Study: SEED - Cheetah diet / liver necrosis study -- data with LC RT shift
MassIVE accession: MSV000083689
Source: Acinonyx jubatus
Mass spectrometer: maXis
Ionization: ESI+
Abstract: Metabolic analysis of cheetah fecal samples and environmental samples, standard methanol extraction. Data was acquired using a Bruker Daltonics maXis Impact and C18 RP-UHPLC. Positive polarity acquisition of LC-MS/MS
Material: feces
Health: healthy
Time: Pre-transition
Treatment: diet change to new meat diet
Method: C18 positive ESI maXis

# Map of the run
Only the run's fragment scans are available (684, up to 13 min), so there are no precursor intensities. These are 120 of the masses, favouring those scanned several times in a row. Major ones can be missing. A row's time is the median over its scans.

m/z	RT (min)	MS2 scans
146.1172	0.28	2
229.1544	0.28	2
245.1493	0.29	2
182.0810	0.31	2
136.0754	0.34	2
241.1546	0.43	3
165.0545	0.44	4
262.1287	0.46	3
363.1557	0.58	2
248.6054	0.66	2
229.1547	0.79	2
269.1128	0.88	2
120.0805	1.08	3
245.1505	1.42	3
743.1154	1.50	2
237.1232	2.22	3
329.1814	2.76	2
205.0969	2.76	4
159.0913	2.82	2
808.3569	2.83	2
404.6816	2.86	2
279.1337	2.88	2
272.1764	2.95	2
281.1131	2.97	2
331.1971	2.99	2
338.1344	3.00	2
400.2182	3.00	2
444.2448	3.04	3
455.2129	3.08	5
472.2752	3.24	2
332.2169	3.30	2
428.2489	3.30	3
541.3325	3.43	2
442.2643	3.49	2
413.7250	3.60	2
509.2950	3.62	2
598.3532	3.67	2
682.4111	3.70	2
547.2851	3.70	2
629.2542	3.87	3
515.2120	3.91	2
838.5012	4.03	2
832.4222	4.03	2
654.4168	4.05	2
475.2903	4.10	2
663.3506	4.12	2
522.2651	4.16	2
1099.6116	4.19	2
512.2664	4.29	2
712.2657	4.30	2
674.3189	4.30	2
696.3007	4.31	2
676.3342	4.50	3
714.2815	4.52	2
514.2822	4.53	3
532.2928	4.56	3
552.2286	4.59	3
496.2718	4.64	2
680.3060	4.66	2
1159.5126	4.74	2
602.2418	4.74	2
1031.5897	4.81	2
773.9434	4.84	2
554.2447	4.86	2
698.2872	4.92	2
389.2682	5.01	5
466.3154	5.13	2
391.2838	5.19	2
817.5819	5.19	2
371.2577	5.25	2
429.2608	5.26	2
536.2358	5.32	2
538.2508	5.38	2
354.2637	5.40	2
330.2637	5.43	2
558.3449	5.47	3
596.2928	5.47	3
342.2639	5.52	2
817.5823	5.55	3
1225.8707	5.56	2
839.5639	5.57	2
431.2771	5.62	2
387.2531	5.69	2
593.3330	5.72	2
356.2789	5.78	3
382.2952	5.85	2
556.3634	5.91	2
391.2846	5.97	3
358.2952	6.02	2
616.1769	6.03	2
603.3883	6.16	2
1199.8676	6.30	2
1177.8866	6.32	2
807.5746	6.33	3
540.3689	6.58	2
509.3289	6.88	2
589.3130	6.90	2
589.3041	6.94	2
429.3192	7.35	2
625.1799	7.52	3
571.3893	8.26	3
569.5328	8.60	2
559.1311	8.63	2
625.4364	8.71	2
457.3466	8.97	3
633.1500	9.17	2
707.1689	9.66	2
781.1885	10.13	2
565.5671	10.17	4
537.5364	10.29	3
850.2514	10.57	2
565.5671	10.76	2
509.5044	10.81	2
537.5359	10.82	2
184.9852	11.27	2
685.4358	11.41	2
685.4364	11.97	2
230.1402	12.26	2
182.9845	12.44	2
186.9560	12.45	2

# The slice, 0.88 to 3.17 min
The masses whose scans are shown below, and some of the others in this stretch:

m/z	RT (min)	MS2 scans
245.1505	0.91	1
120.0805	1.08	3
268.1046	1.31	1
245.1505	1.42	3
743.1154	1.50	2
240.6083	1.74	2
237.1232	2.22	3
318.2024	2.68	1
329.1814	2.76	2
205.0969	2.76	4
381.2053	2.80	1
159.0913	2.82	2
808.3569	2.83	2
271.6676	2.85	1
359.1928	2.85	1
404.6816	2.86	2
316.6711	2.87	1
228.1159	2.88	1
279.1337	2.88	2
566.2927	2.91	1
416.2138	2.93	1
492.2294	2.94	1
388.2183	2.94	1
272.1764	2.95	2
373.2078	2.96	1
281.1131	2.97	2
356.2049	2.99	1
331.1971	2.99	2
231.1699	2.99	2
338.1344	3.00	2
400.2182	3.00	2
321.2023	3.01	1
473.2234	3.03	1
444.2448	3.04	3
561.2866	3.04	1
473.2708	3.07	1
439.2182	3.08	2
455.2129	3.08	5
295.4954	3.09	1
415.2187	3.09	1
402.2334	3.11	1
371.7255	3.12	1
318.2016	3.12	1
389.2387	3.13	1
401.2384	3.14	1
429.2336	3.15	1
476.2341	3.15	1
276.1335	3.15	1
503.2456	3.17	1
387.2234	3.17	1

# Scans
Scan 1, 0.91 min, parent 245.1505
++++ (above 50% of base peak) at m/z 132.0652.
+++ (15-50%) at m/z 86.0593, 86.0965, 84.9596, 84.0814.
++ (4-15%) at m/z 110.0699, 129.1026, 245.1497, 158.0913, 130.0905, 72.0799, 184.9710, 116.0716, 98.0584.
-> C11H21N2O4+; most likely C11H20N2O4 as [M+H]+. No structure assigned. Likely class: Carboxylic acids and derivatives.
Candidates for C11H20N2O4 [M+H]+, with the chance of each: CC(C)CC(N)C(=O)N1CC(O)CC1C(=O)O: 0.07 | isoleucyl-hydroxyproline, CCC(C)C(N)C(=O)N1CC(O)CC1C(=O)O: 0.07 | none of these: 0.86
Fragment ions: 72.0799 C4H10N+ | 84.0814 C5H10N+ | 86.0593 C4H8NO+ | 86.0965 C5H12N+ | 129.1026 C6H13N2O+ | 132.0652 C5H10NO3+ | 245.1497 C11H21N2O4+ precursor

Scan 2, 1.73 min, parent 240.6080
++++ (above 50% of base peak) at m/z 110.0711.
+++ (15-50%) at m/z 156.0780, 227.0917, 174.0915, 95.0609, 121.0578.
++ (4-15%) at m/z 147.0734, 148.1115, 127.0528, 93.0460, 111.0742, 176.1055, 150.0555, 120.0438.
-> Not annotated.

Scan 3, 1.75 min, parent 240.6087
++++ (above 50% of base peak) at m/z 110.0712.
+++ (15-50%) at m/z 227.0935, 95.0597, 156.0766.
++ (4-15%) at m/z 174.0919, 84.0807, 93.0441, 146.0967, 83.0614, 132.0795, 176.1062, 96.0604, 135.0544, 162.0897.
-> No confident match or formula.

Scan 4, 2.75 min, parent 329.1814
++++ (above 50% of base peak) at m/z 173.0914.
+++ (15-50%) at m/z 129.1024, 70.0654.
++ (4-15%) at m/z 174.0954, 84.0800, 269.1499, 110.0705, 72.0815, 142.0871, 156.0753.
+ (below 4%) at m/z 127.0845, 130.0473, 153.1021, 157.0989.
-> C14H25N4O5+; most likely C14H24N4O5 as [M+H]+. No structure assigned. A better scan would help confirm this.
Candidates for C14H24N4O5 [M+H]+, with the chance of each: CC(C)C(NC(=O)CN)C(=O)NCC(=O)N1CCCC1C(=O)O (in silico): 0.12 | none of these: 0.88
Fragment ions: 70.0654 C4H8N+ | 72.0815 C4H10N+ | 84.0800 C5H10N+ | 110.0705 C5H8N3+ | 129.1024 C6H13N2O+ | 173.0914 C7H13N2O3+ | 269.1499 C13H21N2O4+ loss of CH4N2O

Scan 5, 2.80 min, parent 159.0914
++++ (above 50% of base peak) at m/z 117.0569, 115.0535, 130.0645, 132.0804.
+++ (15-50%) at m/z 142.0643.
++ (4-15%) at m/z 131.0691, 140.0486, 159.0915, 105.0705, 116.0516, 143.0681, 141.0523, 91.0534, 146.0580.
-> C10H11N2+; most likely C10H10N2 as [M+H]+. No structure assigned. Likely class: Indoles and derivatives.
Candidates for C10H10N2 [M+H]+, with the chance of each: 1,2,3,4-tetrahydropyrrolo[2,3-b]indole, c1ccc2c3c([nH]c2c1)NCC3: 0.39 | 3-(aziridin-2-yl)-1H-indole, c1ccc2c(C3CN3)c[nH]c2c1: 0.10 | 2-(1H-indol-3-yl)ethanimine, N=CCc1c[nH]c2ccccc12: 0.06 | none of these: 0.45
Fragment ions: 91.0534 C7H7+ loss of C3H4N2 | 105.0705 C8H9+ loss of C2H2N2 | 115.0535 C9H7+ loss of CH4N2 | 117.0569 C8H7N+• | 130.0645 C9H8N+ loss of CH3N | 132.0804 C9H10N+ loss of HCN | 142.0643 C10H8N+ loss of NH3 | 159.0915 C10H11N2+ precursor

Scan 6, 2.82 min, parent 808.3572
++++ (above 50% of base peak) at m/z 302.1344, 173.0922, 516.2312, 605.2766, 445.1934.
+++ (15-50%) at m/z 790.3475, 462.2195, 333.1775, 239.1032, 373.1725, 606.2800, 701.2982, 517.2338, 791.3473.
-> Tentatively CC(=O)NC1C(O)OC(CO)C(O)C1OC(C)C(=O)NC(C)C(=O)NC(CCC(=O)NC(CCCC(N)C(=O)O)C(=O)NC(C)C(=O)NC(C)C(=O)O)C(=O)O or a related isomer (C32H53N7O17, [M+H]+). Likely class: Polypeptides.
Fragment ions: 173.0922 C7H13N2O3+ | 445.1934 C18H29N4O9+ | 605.2766 C24H41N6O12+ | 701.2982 C29H45N6O14+ | 790.3475 C32H52N7O16+ loss of H2O

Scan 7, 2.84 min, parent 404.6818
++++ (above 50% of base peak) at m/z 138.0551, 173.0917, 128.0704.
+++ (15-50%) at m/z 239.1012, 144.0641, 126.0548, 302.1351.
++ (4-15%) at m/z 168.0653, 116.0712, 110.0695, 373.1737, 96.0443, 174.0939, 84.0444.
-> By mass alone: 173.0917 C7H13N2O3+, 168.0653 C8H10NO3+, 138.0551 C7H8NO2+, 128.0704 C6H10NO2+, 126.0548 C6H8NO2+, 116.0712 C5H10NO2+, 96.0443 C5H6NO+, 84.0444 C4H6NO+.

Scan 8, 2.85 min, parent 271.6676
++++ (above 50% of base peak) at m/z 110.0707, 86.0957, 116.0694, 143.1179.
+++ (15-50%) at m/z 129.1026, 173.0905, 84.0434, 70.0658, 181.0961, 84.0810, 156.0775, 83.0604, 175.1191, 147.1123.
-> By mass alone: 70.0658 C4H8N+. Possible markers: 70.0658 (proline immonium).

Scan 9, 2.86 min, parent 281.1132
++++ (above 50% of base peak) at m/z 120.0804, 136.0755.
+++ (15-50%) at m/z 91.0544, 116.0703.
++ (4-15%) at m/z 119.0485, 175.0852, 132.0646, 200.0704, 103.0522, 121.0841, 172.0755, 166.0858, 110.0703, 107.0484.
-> C13H17N2O5+; most likely C13H16N2O5 as [M+H]+. No structure assigned. Likely class: Carboxylic acids and derivatives.
Candidates for C13H16N2O5 [M+H]+, with the chance of each: H-phe-asp-oh, NC(Cc1ccccc1)C(=O)NC(CC(=O)O)C(=O)O: 0.38 | Asp-Phe, NC(CC(=O)O)C(=O)NC(Cc1ccccc1)C(=O)O: 0.09 | none of these: 0.53
Fragment ions: 91.0544 C7H7+ | 107.0484 C7H7O+ | 116.0703 C5H10NO2+ | 119.0485 C8H7O+ | 120.0804 C8H10N+ | 132.0646 C5H10NO3+ | 136.0755 C8H10NO+ | 166.0858 C9H12NO2+ | 172.0755 C11H10NO+ | 200.0704 C12H10NO2+

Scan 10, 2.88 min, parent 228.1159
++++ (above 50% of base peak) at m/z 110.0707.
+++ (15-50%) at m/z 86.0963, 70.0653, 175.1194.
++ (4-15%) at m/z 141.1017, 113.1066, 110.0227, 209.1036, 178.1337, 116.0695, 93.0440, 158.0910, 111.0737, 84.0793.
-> By mass alone: 113.1066 C6H13N2+, 110.0707 C5H8N3+, 93.0440 C5H5N2+, 86.0963 C5H12N+, 70.0653 C4H8N+. Possible markers: 110.0707 (histidine immonium), 86.0963 (leucine or isoleucine immonium), 70.0653 (proline immonium). Ranked ion formulas (unconfirmed): C10H18N3OS+, score 0.41.

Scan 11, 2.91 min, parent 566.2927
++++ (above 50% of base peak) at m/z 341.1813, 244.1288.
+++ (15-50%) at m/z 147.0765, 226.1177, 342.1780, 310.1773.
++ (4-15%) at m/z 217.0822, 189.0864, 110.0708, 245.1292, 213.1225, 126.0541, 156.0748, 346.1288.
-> Ion formula probably C25H40N7O8+.
Candidates for C25H39N7O8 [M+H]+, with the chance of each: NC(=O)CCC(NC(=O)C1CCCN1C(=O)C1CCCN1C(=O)C(CCC(N)=O)NC(=O)C1CCCN1)C(=O)O (in silico): 0.12 | none of these: 0.88
Fragment ions: 110.0708 C5H8N3+ | 126.0541 C6H8NO2+ | 147.0765 C5H11N2O3+ | 189.0864 C7H13N2O4+ | 213.1225 C10H17N2O3+ | 226.1177 C10H16N3O3+ | 244.1288 C10H18N3O4+ | 310.1773 C16H20N7+ | 341.1813 C15H25N4O5+ | 346.1288 C18H20NO6+

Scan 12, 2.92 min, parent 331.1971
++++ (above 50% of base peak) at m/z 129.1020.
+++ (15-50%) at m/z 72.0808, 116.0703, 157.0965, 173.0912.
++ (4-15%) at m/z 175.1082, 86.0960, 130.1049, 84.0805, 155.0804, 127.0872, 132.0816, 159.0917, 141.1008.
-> Tentatively Asn-Val-Val, CC(C)C(NC(=O)C(NC(=O)C(N)CC(N)=O)C(C)C)C(=O)O or a related isomer (C14H26N4O5, [M+H]+). A better scan would help confirm this.
Fragment ions: 72.0808 C4H10N+ | 84.0805 C5H10N+ | 86.0960 C5H12N+ | 116.0703 C5H10NO2+ | 127.0872 C6H11N2O+ | 129.1020 C6H13N2O+ | 155.0804 C7H11N2O2+ | 157.0965 C7H13N2O2+ | 159.0917 C10H11N2+ | 173.0912 C7H13N2O3+ | 175.1082 C7H15N2O3+

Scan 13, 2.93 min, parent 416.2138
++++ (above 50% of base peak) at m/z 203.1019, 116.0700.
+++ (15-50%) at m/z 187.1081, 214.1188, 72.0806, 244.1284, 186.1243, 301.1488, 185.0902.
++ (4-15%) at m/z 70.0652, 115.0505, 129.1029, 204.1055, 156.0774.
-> C17H30N5O7+; most likely C17H29N5O7 as [M+H]+. No structure assigned.
Candidates for C17H29N5O7 [M+H]+, with the chance of each: CC(C)C(NC(=O)CNC(=O)CN)C(=O)NC(CO)C(=O)N1CCCC1C(=O)O (in silico): 0.21 | none of these: 0.79
Fragment ions: 70.0652 C4H8N+ | 72.0806 C4H10N+ | 115.0505 C4H7N2O2+ | 116.0700 C5H10NO2+ | 129.1029 C6H13N2O+ | 156.0774 C6H10N3O2+ | 185.0902 C6H11N5O2+• | 186.1243 C8H16N3O2+ | 187.1081 C8H15N2O3+ | 203.1019 C8H15N2O4+ | 214.1188 C9H16N3O3+ | 244.1284 C10H18N3O4+ | 301.1488 C12H21N4O5+

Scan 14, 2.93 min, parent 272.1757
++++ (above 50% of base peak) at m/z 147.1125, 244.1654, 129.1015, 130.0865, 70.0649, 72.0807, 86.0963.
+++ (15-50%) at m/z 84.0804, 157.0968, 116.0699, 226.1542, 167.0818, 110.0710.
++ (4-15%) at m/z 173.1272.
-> By mass alone: 110.0710 C5H8N3+, 86.0963 C5H12N+, 84.0804 C5H10N+, 72.0807 C4H10N+, 70.0649 C4H8N+. Possible markers: 110.0710 (histidine immonium), 86.0963 (leucine or isoleucine immonium), 84.0804 (lysine or pipecolate immonium).

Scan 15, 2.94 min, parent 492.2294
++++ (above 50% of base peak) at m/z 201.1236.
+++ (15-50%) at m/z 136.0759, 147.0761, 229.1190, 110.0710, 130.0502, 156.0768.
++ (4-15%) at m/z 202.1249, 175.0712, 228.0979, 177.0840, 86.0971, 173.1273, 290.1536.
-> By mass alone: 147.0761 C5H11N2O3+, 136.0759 C8H10NO+, 130.0502 C5H8NO3+, 110.0710 C5H8N3+, 86.0971 C5H12N+. Possible markers: 136.0759 (tyrosine immonium), 110.0710 (histidine immonium).

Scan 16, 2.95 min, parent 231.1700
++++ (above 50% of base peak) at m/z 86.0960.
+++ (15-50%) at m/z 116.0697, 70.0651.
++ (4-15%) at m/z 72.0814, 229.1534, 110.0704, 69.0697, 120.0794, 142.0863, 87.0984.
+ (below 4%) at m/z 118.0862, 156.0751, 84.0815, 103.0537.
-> Tentatively H-Ile-Val-OH, CCC(C)C(N)C(=O)NC(C(=O)O)C(C)C or a related isomer (C11H22N2O3, [M+H]+). Likely class: Carboxylic acids and derivatives.
Candidates for C11H22N2O3 [M+H]+, with the chance of each: H-Ile-Val-OH, CCC(C)C(N)C(=O)NC(C(=O)O)C(C)C: 0.11 | Leucylvaline, CC(C)CC(N)C(=O)NC(C(=O)O)C(C)C: 0.09 | none of these: 0.80
Fragment ions: 69.0697 C5H9+ | 70.0651 C4H8N+ | 72.0814 C4H10N+ | 86.0960 C5H12N+ | 116.0697 C5H10NO2+ | 142.0863 C7H12NO2+ loss of C4H11NO

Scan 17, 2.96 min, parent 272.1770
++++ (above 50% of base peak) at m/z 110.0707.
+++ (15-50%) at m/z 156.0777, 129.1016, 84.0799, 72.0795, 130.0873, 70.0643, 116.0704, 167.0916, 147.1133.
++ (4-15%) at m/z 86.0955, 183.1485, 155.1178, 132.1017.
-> By mass alone: 155.1178 C8H15N2O+, 110.0707 C5H8N3+, 86.0955 C5H12N+, 84.0799 C5H10N+, 70.0643 C4H8N+. Possible markers: 110.0707 (histidine immonium), 84.0799 (lysine or pipecolate immonium), 70.0643 (proline immonium).

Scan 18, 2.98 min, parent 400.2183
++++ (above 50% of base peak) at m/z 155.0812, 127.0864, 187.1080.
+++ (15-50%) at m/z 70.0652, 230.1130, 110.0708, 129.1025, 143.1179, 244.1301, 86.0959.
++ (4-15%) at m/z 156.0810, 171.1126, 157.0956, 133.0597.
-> C17H30N5O6+; most likely C17H29N5O6 as [M+H]+. No structure assigned.
Candidates for C17H29N5O6 [M+H]+, with the chance of each: CC(NC(=O)C1CCCN1C(=O)CNC(=O)C(NC(=O)CN)C(C)C)C(=O)O (in silico): 0.15 | none of these: 0.85
Fragment ions: 70.0652 C4H8N+ | 86.0959 C5H12N+ | 110.0708 C5H8N3+ | 127.0864 C6H11N2O+ | 129.1025 C6H13N2O+ | 133.0597 C4H9N2O3+ | 143.1179 C7H15N2O+ | 155.0812 C7H11N2O2+ | 156.0810 C11H10N+ | 171.1126 C8H15N2O2+ | 187.1080 C8H15N2O3+ | 230.1130 C9H16N3O4+

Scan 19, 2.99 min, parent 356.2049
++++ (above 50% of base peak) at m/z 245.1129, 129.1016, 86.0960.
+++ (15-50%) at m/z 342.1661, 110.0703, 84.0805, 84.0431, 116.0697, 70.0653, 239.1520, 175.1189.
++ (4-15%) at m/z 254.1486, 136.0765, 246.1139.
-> By mass alone: 116.0697 C5H10NO2+, 86.0960 C5H12N+, 84.0805 C5H10N+, 70.0653 C4H8N+. Possible markers: 86.0960 (leucine or isoleucine immonium), 84.0805 (lysine or pipecolate immonium), 70.0653 (proline immonium).

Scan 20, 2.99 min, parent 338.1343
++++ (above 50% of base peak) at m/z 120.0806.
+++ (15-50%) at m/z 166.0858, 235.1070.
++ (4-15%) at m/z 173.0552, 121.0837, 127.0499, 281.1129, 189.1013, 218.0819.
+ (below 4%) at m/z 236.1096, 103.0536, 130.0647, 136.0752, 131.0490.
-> C15H20N3O6+; most likely C15H19N3O6 as [M+H]+. No structure assigned.
Candidates for C15H19N3O6 [M+H]+, with the chance of each: Gly-Asp-Phe, NCC(=O)NC(CC(=O)O)C(=O)NC(Cc1ccccc1)C(=O)O: 0.55 | none of these: 0.45
Fragment ions: 120.0806 C8H10N+ | 127.0499 C5H7N2O2+ | 166.0858 C9H12NO2+ | 173.0552 C6H9N2O4+ | 189.1013 C11H13N2O+ | 218.0819 C12H12NO3+ | 235.1070 C12H15N2O3+ | 281.1129 C13H17N2O5+ loss of C2H3NO

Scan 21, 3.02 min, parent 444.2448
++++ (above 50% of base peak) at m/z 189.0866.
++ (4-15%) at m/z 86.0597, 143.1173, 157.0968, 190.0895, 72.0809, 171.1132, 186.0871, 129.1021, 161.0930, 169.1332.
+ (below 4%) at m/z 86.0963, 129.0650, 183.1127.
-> C19H34N5O7+; most likely C19H33N5O7 as [M+H]+. No structure assigned. Likely class: Carboxylic acids and derivatives.
Fragment ions: 72.0809 C4H10N+ | 86.0597 C4H8NO+ | 129.1021 C6H13N2O+ | 143.1173 C7H15N2O+ | 157.0968 C7H13N2O2+ | 169.1332 C9H17N2O+ | 171.1132 C8H15N2O2+ | 186.0871 C7H12N3O3+ | 189.0866 C7H13N2O4+

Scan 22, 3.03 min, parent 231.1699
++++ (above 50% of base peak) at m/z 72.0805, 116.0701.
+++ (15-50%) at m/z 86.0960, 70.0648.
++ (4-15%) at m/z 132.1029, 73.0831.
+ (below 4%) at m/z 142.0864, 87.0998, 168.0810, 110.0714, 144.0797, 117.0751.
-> C11H23N2O3+; most likely C11H22N2O3 as [M+H]+. No structure assigned. Likely class: Carboxylic acids and derivatives.
Fragment ions: 70.0648 C4H8N+ | 72.0805 C4H10N+ | 86.0960 C5H12N+ | 116.0701 C5H10NO2+

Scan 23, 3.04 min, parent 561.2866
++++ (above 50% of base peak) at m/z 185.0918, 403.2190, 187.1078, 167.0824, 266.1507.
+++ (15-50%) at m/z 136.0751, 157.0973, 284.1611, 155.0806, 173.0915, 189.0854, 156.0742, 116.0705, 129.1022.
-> C23H41N6O10+; most likely C23H40N6O10 as [M+H]+. No structure assigned. A better scan would help confirm this.
Fragment ions: 116.0705 C5H10NO2+ | 129.1022 C6H13N2O+ | 136.0751 C8H10NO+ | 155.0806 C7H11N2O2+ | 157.0973 C7H13N2O2+ | 173.0915 C7H13N2O3+ | 185.0918 C8H13N2O3+ | 187.1078 C8H15N2O3+ | 403.2190 C17H31N4O7+

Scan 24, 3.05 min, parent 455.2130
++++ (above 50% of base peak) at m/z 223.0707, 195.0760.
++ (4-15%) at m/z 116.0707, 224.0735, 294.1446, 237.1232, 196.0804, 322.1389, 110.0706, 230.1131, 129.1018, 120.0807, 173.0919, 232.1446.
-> Ion formula probably C20H31N4O8+. The call may need more than this one scan.
Fragment ions: 110.0706 C5H8N3+ | 116.0707 C5H10NO2+ | 120.0807 C8H10N+ | 129.1018 C6H13N2O+ | 173.0919 C7H13N2O3+ | 195.0760 C9H11N2O3+ | 223.0707 C10H11N2O4+ | 230.1131 C9H16N3O4+ | 232.1446 C13H18N3O+ | 237.1232 C12H17N2O3+ | 294.1446 C14H20N3O4+ | 322.1389 C15H20N3O5+

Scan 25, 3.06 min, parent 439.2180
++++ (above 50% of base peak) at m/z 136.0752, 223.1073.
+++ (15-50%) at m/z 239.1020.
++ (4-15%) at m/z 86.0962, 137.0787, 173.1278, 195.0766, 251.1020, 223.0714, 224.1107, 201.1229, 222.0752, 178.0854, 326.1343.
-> C20H31N4O7+; most likely C20H30N4O7 as [M+H]+. No structure assigned. Likely class: Polypeptides.
Candidates for C20H30N4O7 [M+H]+, with the chance of each: CC(C)CC(N)C(=O)NC(CO)C(=O)NC(Cc1ccc(O)cc1)C(=O)NCC(=O)O (in silico): 0.11 | CCC(C)C(N)C(=O)NC(CO)C(=O)NC(Cc1ccc(O)cc1)C(=O)NCC(=O)O (in silico): 0.06 | none of these: 0.83
Fragment ions: 86.0962 C5H12N+ | 136.0752 C8H10NO+ | 173.1278 C8H17N2O2+ | 178.0854 C10H12NO2+ | 195.0766 C9H11N2O3+ | 201.1229 C9H17N2O3+ | 222.0752 C11H12NO4+ | 223.0714 C10H11N2O4+ | 223.1073 C11H15N2O3+ | 239.1020 C11H15N2O4+ | 251.1020 C12H15N2O4+ | 326.1343 C14H20N3O6+

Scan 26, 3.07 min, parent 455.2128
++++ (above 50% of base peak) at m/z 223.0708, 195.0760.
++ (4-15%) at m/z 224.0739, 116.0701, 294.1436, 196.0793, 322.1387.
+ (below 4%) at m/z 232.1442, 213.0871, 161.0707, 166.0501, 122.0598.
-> By mass alone: 116.0701 C5H10NO2+. Ranked ion formulas (unconfirmed): C20H31N4O8+, score 0.17.

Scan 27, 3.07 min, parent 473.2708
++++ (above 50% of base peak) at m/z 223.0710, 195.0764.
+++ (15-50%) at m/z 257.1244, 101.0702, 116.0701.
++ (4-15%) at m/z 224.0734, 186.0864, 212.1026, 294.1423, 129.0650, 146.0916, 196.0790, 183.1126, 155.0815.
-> Ion formula probably C20H37N6O7+. A better scan would help confirm this.
Fragment ions: 101.0702 C4H9N2O+ | 116.0701 C5H10NO2+ | 129.0650 C5H9N2O2+ | 146.0916 C5H12N3O2+ | 155.0815 C7H11N2O2+ | 183.1126 C9H15N2O2+ | 186.0864 C7H12N3O3+ | 195.0764 C9H11N2O3+ | 212.1026 C9H14N3O3+ | 223.0710 C10H11N2O4+ | 257.1244 C10H17N4O4+

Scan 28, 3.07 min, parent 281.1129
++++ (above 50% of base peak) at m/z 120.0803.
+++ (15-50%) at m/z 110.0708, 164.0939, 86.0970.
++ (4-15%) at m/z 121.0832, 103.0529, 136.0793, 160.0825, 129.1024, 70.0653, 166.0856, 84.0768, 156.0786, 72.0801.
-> Ion formula probably C13H17N2O5+. Likely class: Carboxylic acids and derivatives.
Candidates for C13H16N2O5 [M+H]+, with the chance of each: H-phe-asp-oh, NC(Cc1ccccc1)C(=O)NC(CC(=O)O)C(=O)O: 0.34 | Asp-Phe, NC(CC(=O)O)C(=O)NC(Cc1ccccc1)C(=O)O: 0.19 | none of these: 0.47
Fragment ions: 70.0653 C4H8N+ | 72.0801 C4H10N+ | 86.0970 C5H12N+ | 120.0803 C8H10N+ | 129.1024 C6H13N2O+ | 164.0939 C9H12N2O+• | 166.0856 C9H12NO2+

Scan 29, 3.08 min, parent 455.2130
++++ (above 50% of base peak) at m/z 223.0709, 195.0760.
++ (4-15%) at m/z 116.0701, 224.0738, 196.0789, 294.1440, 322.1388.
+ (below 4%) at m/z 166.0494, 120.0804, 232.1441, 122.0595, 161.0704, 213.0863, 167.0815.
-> By mass alone: 116.0701 C5H10NO2+. Ranked ion formulas (unconfirmed): C20H31N4O8+, score 0.22.

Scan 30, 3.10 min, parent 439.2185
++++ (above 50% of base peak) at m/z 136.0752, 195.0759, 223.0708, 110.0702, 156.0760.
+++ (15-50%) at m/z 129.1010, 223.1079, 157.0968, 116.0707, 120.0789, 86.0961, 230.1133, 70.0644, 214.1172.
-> C20H31N4O7+; most likely C20H30N4O7 as [M+H]+. No structure assigned. Likely class: Polypeptides. A better scan would help confirm this.
Candidates for C20H30N4O7 [M+H]+, with the chance of each: CC(C)CC(N)C(=O)NC(CO)C(=O)NC(Cc1ccc(O)cc1)C(=O)NCC(=O)O (in silico): 0.10 | CCC(C)C(N)C(=O)NC(CO)C(=O)NC(Cc1ccc(O)cc1)C(=O)NCC(=O)O (in silico): 0.05 | none of these: 0.85
Fragment ions: 70.0644 C4H8N+ | 86.0961 C5H12N+ | 110.0702 C5H8N3+ | 116.0707 C5H10NO2+ | 136.0752 C8H10NO+ | 156.0760 C6H10N3O2+ | 157.0968 C7H13N2O2+ | 195.0759 C9H11N2O3+ | 214.1172 C9H16N3O3+ | 223.0708 C10H11N2O4+ | 223.1079 C11H15N2O3+ | 230.1133 C9H16N3O4+

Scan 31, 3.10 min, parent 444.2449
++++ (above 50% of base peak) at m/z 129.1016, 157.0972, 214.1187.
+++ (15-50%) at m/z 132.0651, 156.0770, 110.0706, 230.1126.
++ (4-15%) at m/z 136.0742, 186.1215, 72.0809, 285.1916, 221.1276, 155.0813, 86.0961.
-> C19H34N5O7+; most likely C19H33N5O7 as [M+H]+. No structure assigned.
Candidates for C19H33N5O7 [M+H]+, with the chance of each: CC(C)C(NC(=O)CN)C(=O)NCC(=O)NC(C(=O)N1CC(O)CC1C(=O)O)C(C)C (in silico): 0.15 | none of these: 0.85
Fragment ions: 72.0809 C4H10N+ | 86.0961 C5H12N+ | 110.0706 C5H8N3+ | 129.1016 C6H13N2O+ | 132.0651 C5H10NO3+ | 136.0742 C6H8N4+• | 155.0813 C7H11N2O2+ | 156.0770 C6H10N3O2+ | 157.0972 C7H13N2O2+ | 214.1187 C9H16N3O3+ | 221.1276 C12H17N2O2+ | 230.1126 C9H16N3O4+ | 285.1916 C13H25N4O3+

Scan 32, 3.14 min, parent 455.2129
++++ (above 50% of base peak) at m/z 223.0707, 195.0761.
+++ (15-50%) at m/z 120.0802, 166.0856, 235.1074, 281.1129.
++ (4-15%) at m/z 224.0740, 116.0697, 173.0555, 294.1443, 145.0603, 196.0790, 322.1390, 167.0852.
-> Ion formula probably C20H31N4O8+. The call may need more than this one scan.
Fragment ions: 116.0697 C5H10NO2+ | 120.0802 C8H10N+ | 145.0603 C5H9N2O3+ | 166.0856 C9H12NO2+ | 167.0852 C13H11+ | 173.0555 C6H9N2O4+ | 195.0761 C9H11N2O3+ | 223.0707 C10H11N2O4+ | 235.1074 C12H15N2O3+ | 281.1129 C13H17N2O5+ | 294.1443 C14H20N3O4+ | 322.1390 C15H20N3O5+

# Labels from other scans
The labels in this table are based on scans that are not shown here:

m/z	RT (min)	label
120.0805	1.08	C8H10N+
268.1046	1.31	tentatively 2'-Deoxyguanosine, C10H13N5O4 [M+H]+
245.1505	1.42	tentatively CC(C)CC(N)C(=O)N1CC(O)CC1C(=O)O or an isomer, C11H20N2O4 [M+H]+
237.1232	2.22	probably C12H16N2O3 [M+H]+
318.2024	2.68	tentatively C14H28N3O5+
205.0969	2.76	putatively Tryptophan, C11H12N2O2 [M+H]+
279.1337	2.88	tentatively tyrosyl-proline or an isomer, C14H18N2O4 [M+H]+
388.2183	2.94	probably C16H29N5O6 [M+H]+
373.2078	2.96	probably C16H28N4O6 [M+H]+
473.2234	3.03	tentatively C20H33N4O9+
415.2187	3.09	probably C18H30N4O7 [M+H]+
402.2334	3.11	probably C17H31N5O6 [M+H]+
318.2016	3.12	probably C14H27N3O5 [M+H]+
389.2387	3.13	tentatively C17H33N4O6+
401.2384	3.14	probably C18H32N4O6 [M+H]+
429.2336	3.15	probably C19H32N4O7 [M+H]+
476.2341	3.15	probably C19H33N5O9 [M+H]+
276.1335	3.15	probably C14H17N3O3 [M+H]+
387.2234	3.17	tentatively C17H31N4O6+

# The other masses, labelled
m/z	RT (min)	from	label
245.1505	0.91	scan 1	probably C11H20N2O4 [M+H]+
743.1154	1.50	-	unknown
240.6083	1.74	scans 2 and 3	unknown
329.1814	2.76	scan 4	probably C14H24N4O5 [M+H]+
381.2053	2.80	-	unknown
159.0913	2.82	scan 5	probably C10H10N2 [M+H]+
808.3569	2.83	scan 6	tentatively CC(=O)NC1C(O)OC(CO)C(O)C1OC(C)C(=O)NC(C)C(=O)NC(CCC(=O)NC(CCCC(N)C(=O)O)C(=O)NC(C)C(=O)NC(C)C(=O)O)C(=O)O or an isomer, C32H53N7O17 [M+H]+
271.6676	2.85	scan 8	unknown
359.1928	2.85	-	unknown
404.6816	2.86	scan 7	unknown
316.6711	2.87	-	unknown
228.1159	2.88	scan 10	unknown
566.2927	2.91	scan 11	tentatively C25H40N7O8+
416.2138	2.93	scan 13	probably C17H29N5O7 [M+H]+
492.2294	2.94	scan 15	unknown
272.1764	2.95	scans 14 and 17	unknown
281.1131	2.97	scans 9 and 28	probably C13H16N2O5 [M+H]+
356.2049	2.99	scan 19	unknown
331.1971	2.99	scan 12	tentatively Asn-Val-Val or an isomer, C14H26N4O5 [M+H]+
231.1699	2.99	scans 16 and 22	tentatively H-Ile-Val-OH or an isomer, C11H22N2O3 [M+H]+
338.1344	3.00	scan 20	probably C15H19N3O6 [M+H]+
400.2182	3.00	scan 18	probably C17H29N5O6 [M+H]+
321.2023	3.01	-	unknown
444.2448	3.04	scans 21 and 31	probably C19H33N5O7 [M+H]+
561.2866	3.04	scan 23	probably C23H40N6O10 [M+H]+
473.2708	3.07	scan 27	tentatively C20H37N6O7+
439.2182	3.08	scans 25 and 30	probably C20H30N4O7 [M+H]+
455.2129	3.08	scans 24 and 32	tentatively C20H31N4O8+
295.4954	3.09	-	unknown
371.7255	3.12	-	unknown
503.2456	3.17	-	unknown